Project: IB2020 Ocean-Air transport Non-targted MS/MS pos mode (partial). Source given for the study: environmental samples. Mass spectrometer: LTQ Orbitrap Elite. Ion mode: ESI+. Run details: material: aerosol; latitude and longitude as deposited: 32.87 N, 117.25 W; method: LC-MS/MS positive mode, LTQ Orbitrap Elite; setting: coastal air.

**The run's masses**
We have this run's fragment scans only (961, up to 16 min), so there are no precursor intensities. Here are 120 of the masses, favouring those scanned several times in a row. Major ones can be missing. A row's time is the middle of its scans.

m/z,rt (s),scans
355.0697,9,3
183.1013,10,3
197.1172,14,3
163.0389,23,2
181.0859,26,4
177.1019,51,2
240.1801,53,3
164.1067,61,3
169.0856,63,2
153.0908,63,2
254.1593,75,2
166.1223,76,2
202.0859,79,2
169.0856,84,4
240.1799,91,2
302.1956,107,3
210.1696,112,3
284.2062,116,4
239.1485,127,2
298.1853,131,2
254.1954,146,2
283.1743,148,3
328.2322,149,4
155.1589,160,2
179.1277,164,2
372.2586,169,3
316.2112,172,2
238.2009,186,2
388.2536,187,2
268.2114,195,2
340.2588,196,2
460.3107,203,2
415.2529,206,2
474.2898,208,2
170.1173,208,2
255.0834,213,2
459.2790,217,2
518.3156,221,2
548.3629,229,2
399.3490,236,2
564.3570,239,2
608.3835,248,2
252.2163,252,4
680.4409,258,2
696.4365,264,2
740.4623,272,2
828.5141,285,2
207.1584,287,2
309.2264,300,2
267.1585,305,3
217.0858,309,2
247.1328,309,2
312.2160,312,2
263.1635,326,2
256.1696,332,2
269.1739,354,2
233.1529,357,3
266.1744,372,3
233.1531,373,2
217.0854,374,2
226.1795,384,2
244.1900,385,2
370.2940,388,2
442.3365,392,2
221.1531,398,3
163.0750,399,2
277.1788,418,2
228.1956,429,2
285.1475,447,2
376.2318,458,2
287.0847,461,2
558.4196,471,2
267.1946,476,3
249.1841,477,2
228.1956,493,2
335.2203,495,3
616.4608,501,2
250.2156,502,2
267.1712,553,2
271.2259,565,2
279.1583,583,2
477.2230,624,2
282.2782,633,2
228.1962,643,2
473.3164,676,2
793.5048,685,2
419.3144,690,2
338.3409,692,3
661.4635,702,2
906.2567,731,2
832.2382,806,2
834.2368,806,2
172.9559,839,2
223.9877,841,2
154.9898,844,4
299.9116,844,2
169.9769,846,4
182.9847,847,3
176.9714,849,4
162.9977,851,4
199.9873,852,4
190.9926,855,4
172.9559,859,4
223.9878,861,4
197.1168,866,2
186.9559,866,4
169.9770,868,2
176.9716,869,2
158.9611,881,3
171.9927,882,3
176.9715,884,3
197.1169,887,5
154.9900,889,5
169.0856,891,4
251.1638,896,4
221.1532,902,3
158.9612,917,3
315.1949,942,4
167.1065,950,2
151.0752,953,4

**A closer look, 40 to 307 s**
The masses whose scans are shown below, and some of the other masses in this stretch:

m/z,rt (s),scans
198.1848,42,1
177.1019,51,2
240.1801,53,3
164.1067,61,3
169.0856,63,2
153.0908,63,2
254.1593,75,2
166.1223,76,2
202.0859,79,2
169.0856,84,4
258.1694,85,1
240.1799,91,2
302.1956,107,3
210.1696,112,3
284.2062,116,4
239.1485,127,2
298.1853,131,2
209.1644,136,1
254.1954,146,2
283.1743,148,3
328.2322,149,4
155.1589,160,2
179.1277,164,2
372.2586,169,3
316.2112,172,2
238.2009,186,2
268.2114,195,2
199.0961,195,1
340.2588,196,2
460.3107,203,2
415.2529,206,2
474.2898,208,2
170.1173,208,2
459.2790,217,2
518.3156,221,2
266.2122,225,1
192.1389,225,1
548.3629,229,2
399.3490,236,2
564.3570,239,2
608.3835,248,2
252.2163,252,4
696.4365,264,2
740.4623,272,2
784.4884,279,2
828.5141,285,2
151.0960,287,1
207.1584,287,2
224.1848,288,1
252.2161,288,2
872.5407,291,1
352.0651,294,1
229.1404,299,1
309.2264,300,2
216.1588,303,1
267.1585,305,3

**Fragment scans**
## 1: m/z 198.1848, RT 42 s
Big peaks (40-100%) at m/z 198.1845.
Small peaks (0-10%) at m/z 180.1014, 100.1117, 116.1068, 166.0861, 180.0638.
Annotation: Ion C12H24NO+, likely [M+H]+ of C12H23NO; structure open.

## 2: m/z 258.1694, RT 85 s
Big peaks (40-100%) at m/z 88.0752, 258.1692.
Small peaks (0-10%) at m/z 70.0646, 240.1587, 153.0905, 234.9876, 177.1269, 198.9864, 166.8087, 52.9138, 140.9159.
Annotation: Ion C13H24NO4+, likely [M+H]+ of C13H23NO4; structure open. Confidence 0.82.
Peak assignments:
m/z 70.0646 C4H8N+ loss of C9H16O4
m/z 88.0752 C4H10NO+ loss of C9H14O3
m/z 153.0905 C9H13O2+ loss of C4H11NO2
m/z 240.1587 C13H22NO3+ loss of H2O
m/z 258.1692 C13H24NO4+ (precursor)

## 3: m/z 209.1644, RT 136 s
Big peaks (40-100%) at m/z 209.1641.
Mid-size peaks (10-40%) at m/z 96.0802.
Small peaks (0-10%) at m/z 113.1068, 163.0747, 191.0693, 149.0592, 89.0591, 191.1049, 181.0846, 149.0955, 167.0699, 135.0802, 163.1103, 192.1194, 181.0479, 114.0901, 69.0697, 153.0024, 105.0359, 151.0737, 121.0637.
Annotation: Ion formula C12H21N2O+; adduct and structure open. A better scan would help confirm this. Confidence 0.97.
Chance of each structure for C12H20N2O [M+H]+:
1-(3,4,5,6-tetrahydro-2H-azepin-7-yl)azepan-2-one, O=C1CCCCCN1C1=NCCCCC1: 0.11
not listed: 0.89
Peak assignments:
m/z 96.0802 C6H10N+ loss of C6H11NO
m/z 113.1068 C6H13N2+ loss of C6H8O
m/z 209.1641 C12H21N2O+ (precursor)

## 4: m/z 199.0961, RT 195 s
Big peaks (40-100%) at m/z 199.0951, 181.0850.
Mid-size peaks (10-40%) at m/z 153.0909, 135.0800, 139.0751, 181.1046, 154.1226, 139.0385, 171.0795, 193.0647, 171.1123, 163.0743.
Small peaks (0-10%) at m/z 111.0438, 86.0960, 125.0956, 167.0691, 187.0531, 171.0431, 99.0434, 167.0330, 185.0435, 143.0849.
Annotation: Mass differences fit H2O to 181.0850, CH2O2 to 153.0909, C2H4O2 to 139.0751, CH2O2 + H2O to 135.0800. Small ions: 153.0909 C9H13O2+, 139.0751 C8H11O2+, 139.0385 C7H7O3+, 135.0800 C9H11O+, 125.0956 C8H13O+, 111.0438 C6H7O2+, 99.0434 C5H7O2+.

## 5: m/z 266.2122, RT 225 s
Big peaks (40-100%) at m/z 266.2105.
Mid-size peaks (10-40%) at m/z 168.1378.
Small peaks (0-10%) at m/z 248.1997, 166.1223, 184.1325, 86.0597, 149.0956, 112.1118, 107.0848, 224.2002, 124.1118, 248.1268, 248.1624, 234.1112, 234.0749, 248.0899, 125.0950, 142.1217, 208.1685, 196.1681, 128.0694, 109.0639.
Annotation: Small ions: 168.1378 C10H18NO+, 166.1223 C10H16NO+, 149.0956 C10H13O+, 142.1217 C8H16NO+, 124.1118 C8H14N+, 112.1118 C7H14N+, 107.0848 C8H11+, 86.0597 C4H8NO+.

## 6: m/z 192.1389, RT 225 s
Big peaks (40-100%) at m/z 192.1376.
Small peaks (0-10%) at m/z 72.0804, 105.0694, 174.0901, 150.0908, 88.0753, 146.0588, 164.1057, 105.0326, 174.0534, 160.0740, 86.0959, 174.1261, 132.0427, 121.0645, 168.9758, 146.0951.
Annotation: Ion C12H18NO+, likely [M+H]+ of C12H17NO; structure open. Confidence 0.87.
Peak assignments:
m/z 72.0804 C4H10N+ loss of C8H8O
m/z 86.0959 C5H12N+ loss of C7H6O
m/z 88.0753 C4H10NO+ loss of C8H8
m/z 105.0326 C7H5O+ loss of C5H13N
m/z 105.0694 C8H9+ loss of C4H9NO
m/z 121.0645 C8H9O+ loss of C4H9N
m/z 146.0951 C10H12N+ loss of C2H6O
m/z 150.0908 C9H12NO+ loss of C3H6
m/z 164.1057 C10H14NO+ loss of C2H4
m/z 192.1376 C12H18NO+ (precursor)

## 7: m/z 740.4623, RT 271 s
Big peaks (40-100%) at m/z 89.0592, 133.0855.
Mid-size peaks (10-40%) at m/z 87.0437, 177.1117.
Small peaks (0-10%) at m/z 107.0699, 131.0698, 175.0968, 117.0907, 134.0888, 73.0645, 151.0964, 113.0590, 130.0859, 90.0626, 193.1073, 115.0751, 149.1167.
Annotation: Likely HO-PEG16-OH, OCCOCCOCCOCCOCCOCCOCCOCCOCCOCCOCCOCCOCCOCCOCCOCCO (C32H66O17, [M+NH4]+). Confidence 0.84. Likely class: Organooxygen compounds.
Chance of each structure for C32H66O17 [M+NH4]+:
HO-PEG16-OH, OCCOCCOCCOCCOCCOCCOCCOCCOCCOCCOCCOCCOCCOCCOCCOCCO: 0.84
not listed: 0.16
Peak assignments:
m/z 87.0437 C4H7O2+
m/z 89.0592 C4H9O2+ (piece *CCOCCO)
m/z 107.0699 C4H11O3+ (piece *OCCOCCO)
m/z 131.0698 C6H11O3+
m/z 133.0855 C6H13O3+ (piece *CCOCCOCCO)
m/z 177.1117 C8H17O4+ (piece *CCOCCOCCOCCO)

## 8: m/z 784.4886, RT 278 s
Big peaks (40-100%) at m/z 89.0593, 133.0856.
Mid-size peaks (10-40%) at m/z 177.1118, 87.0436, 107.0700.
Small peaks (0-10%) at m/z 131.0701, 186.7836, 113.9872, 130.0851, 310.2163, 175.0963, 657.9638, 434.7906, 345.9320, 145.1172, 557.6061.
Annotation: Likely HO-PEG17-OH, OCCOCCOCCOCCOCCOCCOCCOCCOCCOCCOCCOCCOCCOCCOCCOCCOCCO (C34H70O18, [M+NH4]+). Confidence 0.87.
Chance of each structure for C34H70O18 [M+NH4]+:
HO-PEG17-OH, OCCOCCOCCOCCOCCOCCOCCOCCOCCOCCOCCOCCOCCOCCOCCOCCOCCO: 0.87
not listed: 0.13
Peak assignments:
m/z 87.0436 C4H7O2+
m/z 89.0593 C4H9O2+ (piece *CCOCCO)
m/z 107.0700 C4H11O3+ (piece *OCCOCCO)
m/z 131.0701 C6H11O3+
m/z 133.0856 C6H13O3+ (piece *CCOCCOCCO)
m/z 177.1118 C8H17O4+ (piece *CCOCCOCCOCCO)

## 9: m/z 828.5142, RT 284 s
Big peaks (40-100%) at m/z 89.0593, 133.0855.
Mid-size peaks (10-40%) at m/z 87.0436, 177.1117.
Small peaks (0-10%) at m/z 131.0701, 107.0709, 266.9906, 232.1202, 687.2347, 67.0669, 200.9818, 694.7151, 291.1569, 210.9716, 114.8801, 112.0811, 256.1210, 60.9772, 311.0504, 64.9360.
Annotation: Tentatively OCCOCCOCCOCCOCCOCCOCCOCCOCCOCCOCCOCCOCCOCCOCCOCCOCCOCCO (C36H74O19, [M+NH4]+). Confidence 0.68.
Chance of each structure for C36H74O19 [M+NH4]+:
OCCOCCOCCOCCOCCOCCOCCOCCOCCOCCOCCOCCOCCOCCOCCOCCOCCOCCO: 0.68
not listed: 0.32
Peak assignments:
m/z 87.0436 C4H7O2+
m/z 89.0593 C4H9O2+
m/z 107.0709 C4H11O3+
m/z 131.0701 C6H11O3+
m/z 133.0855 C6H13O3+
m/z 177.1117 C8H17O4+

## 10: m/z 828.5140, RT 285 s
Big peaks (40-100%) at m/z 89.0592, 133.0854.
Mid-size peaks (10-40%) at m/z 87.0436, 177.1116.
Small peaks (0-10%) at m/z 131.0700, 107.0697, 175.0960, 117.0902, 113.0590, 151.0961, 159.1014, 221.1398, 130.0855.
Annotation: Likely OCCOCCOCCOCCOCCOCCOCCOCCOCCOCCOCCOCCOCCOCCOCCOCCOCCOCCO (C36H74O19, [M+NH4]+). Confidence 0.70. Likely class: Organooxygen compounds.
Chance of each structure for C36H74O19 [M+NH4]+:
OCCOCCOCCOCCOCCOCCOCCOCCOCCOCCOCCOCCOCCOCCOCCOCCOCCOCCO: 0.70
not listed: 0.30
Peak assignments:
m/z 87.0436 C4H7O2+
m/z 89.0592 C4H9O2+ (piece *CCOCCO)
m/z 107.0697 C4H11O3+ (piece *OCCOCCO)
m/z 131.0700 C6H11O3+
m/z 133.0854 C6H13O3+ (piece *CCOCCOCCO)
m/z 175.0960 C8H15O4+
m/z 177.1116 C8H17O4+ (piece *CCOCCOCCOCCO)

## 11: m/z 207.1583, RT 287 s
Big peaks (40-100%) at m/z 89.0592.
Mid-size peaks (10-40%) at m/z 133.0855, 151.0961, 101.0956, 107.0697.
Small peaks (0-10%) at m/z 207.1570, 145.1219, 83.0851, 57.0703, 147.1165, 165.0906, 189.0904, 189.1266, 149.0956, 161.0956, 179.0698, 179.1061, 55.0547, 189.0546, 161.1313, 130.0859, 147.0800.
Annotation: Tentatively Triethylene glycol monobutyl ether, CCCCOCCOCCOCCO (C10H22O4, [M+H]+). Confidence 0.64.
Chance of each structure for C10H22O4 [M+H]+:
Triethylene glycol monobutyl ether, CCCCOCCOCCOCCO: 0.64
not listed: 0.36
Peak assignments:
m/z 57.0703 C4H9+ loss of C6H14O4
m/z 83.0851 C6H11+
m/z 89.0592 C4H9O2+ loss of C6H14O2
m/z 101.0956 C6H13O+ loss of C4H10O3
m/z 107.0697 C4H11O3+ loss of C6H12O
m/z 133.0855 C6H13O3+ loss of C4H10O
m/z 145.1219 C8H17O2+ loss of C2H6O2
m/z 151.0961 C6H15O4+ loss of C4H8
m/z 207.1570 C10H23O4+ (precursor)

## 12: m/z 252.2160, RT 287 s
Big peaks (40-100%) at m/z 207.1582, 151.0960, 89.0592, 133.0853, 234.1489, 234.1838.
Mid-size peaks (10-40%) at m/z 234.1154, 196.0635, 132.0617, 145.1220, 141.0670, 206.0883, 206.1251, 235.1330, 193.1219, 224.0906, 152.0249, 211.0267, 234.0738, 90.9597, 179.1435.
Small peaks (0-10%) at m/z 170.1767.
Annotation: Ion C12H30NO4+, likely [M+NH4]+ of C12H26O4; structure open.

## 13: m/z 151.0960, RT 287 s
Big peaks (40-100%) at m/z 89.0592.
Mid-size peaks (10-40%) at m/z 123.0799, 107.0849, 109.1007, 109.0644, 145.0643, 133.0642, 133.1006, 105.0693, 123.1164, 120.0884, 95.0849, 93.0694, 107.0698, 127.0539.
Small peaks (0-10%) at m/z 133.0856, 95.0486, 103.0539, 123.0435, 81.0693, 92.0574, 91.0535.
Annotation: Ion formula C6H15O4+; adduct and structure open. May be an in-source fragment.

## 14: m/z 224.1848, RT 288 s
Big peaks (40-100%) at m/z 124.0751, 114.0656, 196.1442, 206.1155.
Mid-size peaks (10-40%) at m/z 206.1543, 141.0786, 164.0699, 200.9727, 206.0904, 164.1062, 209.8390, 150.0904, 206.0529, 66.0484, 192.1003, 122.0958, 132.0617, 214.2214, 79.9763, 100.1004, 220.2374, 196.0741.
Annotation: Ion formula C10H26NO4+; adduct and structure open. This ion alone may not settle the call.

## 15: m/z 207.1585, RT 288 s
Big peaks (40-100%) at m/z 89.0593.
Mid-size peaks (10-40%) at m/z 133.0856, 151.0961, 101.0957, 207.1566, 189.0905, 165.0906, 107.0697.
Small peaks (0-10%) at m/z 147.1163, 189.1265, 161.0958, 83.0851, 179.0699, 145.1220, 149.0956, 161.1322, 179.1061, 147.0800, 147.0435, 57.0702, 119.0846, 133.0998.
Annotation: Tentatively Triethylene glycol monobutyl ether, CCCCOCCOCCOCCO (C10H22O4, [M+H]+). Confidence 0.64.
Chance of each structure for C10H22O4 [M+H]+:
Triethylene glycol monobutyl ether, CCCCOCCOCCOCCO: 0.64
not listed: 0.36
Peak assignments:
m/z 57.0702 C4H9+ loss of C6H14O4
m/z 83.0851 C6H11+
m/z 89.0593 C4H9O2+ loss of C6H14O2
m/z 101.0957 C6H13O+ loss of C4H10O3
m/z 107.0697 C4H11O3+ loss of C6H12O
m/z 119.0846 C9H11+
m/z 133.0856 C6H13O3+ loss of C4H10O
m/z 145.1220 C8H17O2+ loss of C2H6O2
m/z 151.0961 C6H15O4+ loss of C4H8
m/z 207.1566 C10H23O4+ (precursor)

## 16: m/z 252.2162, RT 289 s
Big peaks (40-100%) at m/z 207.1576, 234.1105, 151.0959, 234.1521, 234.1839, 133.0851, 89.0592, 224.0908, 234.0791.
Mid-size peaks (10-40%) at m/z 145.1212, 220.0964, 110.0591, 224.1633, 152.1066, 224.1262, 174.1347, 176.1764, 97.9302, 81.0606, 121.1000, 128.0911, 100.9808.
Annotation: Ion C12H30NO4+, likely [M+NH4]+ of C12H26O4; structure open.

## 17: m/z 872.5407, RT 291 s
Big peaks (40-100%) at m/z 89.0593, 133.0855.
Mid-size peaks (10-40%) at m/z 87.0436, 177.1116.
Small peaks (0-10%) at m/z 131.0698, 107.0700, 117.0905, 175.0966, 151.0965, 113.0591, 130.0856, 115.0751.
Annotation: Likely OCCOCCOCCOCCOCCOCCOCCOCCOCCOCCOCCOCCOCCOCCOCCOCCOCCOCCOCCO (C38H78O20, [M+NH4]+). Confidence 0.73. Likely class: Organooxygen compounds.
Chance of each structure for C38H78O20 [M+NH4]+:
OCCOCCOCCOCCOCCOCCOCCOCCOCCOCCOCCOCCOCCOCCOCCOCCOCCOCCOCCO: 0.73
not listed: 0.27
Peak assignments:
m/z 87.0436 C4H7O2+
m/z 89.0593 C4H9O2+ (piece *CCOCCO)
m/z 131.0698 C6H11O3+
m/z 133.0855 C6H13O3+ (piece *CCOCCOCCO)
m/z 177.1116 C8H17O4+ (piece *CCOCCOCCOCCO)

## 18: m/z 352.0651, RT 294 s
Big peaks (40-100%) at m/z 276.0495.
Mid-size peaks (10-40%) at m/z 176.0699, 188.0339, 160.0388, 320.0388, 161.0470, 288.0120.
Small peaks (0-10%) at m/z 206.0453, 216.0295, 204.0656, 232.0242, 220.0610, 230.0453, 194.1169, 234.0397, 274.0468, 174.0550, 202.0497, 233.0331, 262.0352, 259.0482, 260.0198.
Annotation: Ion C15H14NO9+, likely [M+H]+ of C15H13NO9; structure open. Confidence 0.77.
Peak assignments:
m/z 160.0388 C9H6NO2+ loss of C6H8O7
m/z 161.0470 C9H7NO2+•
m/z 174.0550 C10H8NO2+ loss of C5H6O7
m/z 176.0699 C10H10NO2+ loss of C5H4O7
m/z 188.0339 C10H6NO3+ loss of C5H8O6
m/z 202.0497 C11H8NO3+ loss of C4H6O6
m/z 204.0656 C11H10NO3+ loss of C4H4O6
m/z 232.0242 C11H6NO5+ loss of C4H8O4
m/z 234.0397 C11H8NO5+ loss of C4H6O4
m/z 276.0495 C13H10NO6+ loss of C2H4O3
m/z 320.0388 C14H10NO8+ loss of CH4O

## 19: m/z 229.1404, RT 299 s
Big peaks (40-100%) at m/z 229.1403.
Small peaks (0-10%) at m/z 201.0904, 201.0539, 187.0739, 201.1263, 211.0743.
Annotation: Ion formula C10H22NaO4+; adduct and structure open. This ion alone may not settle the call.

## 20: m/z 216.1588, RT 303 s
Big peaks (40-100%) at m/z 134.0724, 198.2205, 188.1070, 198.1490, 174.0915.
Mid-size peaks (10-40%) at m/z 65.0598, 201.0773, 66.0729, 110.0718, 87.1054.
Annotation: Best ion formula, uncertain: C11H22NO3+.

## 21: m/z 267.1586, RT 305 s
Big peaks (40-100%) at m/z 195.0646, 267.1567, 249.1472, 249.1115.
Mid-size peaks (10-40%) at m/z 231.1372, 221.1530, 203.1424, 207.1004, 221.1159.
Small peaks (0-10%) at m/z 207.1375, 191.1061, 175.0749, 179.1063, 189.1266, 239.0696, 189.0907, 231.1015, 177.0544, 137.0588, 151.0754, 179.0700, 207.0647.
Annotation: Ion C15H23O4+, likely [M+H]+ of C15H22O4; structure open. Confidence 0.77.
Chance of each structure for C15H22O4 [M+H]+:
CC1=COC2OC3(C)CCC4C(C)CCC1C24OO3: 0.21
Deoxyartemisinin, CC1CCC2C(C)C(=O)OC3OC4(C)CCC1C32O4: 0.03
not listed: 0.76
Peak assignments:
m/z 137.0588 C8H9O2+ loss of C7H14O2
m/z 151.0754 C9H11O2+ loss of C6H12O2
m/z 179.0700 C10H11O3+ loss of C5H12O
m/z 179.1063 C11H15O2+ loss of C4H8O2
m/z 189.0907 C12H13O2+
m/z 189.1266 C13H17O+ loss of C2H6O3
m/z 191.1061 C12H15O2+ loss of C3H8O2
m/z 195.0646 C10H11O4+ loss of C5H12
m/z 203.1424 C14H19O+ loss of CH2O2 + H2O
m/z 207.1004 C12H15O3+ loss of C3H8O
m/z 207.1375 C13H19O2+ loss of C2H4O2
m/z 221.1159 C13H17O3+ loss of C2H6O
m/z 221.1530 C14H21O2+ loss of CH2O2
m/z 231.1372 C15H19O2+ loss of 2 H2O
m/z 249.1472 C15H21O3+ loss of H2O
m/z 267.1567 C15H23O4+ (precursor)

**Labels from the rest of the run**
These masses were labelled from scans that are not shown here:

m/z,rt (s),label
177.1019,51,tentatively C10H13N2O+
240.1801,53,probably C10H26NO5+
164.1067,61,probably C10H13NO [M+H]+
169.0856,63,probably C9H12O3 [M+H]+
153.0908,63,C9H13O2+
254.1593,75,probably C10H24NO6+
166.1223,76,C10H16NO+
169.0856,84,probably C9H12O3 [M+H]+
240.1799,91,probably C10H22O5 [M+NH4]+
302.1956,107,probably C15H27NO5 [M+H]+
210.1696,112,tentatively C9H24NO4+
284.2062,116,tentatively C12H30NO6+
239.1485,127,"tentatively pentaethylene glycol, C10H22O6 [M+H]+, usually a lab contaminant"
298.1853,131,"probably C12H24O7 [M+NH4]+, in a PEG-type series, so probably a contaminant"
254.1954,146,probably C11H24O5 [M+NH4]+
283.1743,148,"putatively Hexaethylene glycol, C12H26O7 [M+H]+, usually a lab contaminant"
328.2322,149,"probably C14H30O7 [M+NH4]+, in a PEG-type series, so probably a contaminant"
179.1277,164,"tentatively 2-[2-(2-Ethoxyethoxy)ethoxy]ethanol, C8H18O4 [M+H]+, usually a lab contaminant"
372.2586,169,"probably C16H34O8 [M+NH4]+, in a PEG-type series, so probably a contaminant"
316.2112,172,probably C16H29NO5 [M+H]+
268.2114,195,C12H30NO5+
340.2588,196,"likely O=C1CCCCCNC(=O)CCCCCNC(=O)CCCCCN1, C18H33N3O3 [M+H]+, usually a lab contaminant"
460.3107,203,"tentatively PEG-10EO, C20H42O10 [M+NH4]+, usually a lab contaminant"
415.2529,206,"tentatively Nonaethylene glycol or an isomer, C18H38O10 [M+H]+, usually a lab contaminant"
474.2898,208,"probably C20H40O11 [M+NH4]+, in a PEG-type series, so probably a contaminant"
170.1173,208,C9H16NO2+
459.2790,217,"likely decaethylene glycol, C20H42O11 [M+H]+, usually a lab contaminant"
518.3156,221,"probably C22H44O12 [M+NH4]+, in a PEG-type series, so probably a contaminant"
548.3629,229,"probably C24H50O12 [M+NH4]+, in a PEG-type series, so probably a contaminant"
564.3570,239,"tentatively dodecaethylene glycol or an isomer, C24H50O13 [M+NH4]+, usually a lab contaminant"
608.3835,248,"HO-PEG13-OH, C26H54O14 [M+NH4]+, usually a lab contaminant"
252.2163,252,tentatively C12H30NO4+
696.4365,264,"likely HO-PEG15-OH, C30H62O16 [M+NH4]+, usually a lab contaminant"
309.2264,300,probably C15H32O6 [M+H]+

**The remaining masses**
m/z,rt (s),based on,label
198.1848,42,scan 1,probably C12H23NO [M+H]+
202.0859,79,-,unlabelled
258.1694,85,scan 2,probably C13H23NO4 [M+H]+
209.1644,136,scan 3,probably C12H21N2O+
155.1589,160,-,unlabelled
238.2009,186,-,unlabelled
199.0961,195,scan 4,unlabelled
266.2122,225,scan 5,unlabelled
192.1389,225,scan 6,probably C12H17NO [M+H]+
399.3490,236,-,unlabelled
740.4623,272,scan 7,"likely HO-PEG16-OH, C32H66O17 [M+NH4]+, usually a lab contaminant"
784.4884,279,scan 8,"likely HO-PEG17-OH, C34H70O18 [M+NH4]+, usually a lab contaminant"
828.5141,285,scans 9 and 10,"likely OCCOCCOCCOCCOCCOCCOCCOCCOCCOCCOCCOCCOCCOCCOCCOCCOCCOCCO, C36H74O19 [M+NH4]+, usually a lab contaminant"
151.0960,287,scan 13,probably C6H15O4+
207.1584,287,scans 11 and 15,"tentatively Triethylene glycol monobutyl ether, C10H22O4 [M+H]+, usually a lab contaminant"
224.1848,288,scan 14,probably C10H26NO4+
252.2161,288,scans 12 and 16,probably C12H26O4 [M+NH4]+
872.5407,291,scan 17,"likely OCCOCCOCCOCCOCCOCCOCCOCCOCCOCCOCCOCCOCCOCCOCCOCCOCCOCCOCCO, C38H78O20 [M+NH4]+, usually a lab contaminant"
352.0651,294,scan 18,probably C15H13NO9 [M+H]+
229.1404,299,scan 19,probably C10H22NaO4+
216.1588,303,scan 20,tentatively C11H22NO3+
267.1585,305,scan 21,probably C15H22O4 [M+H]+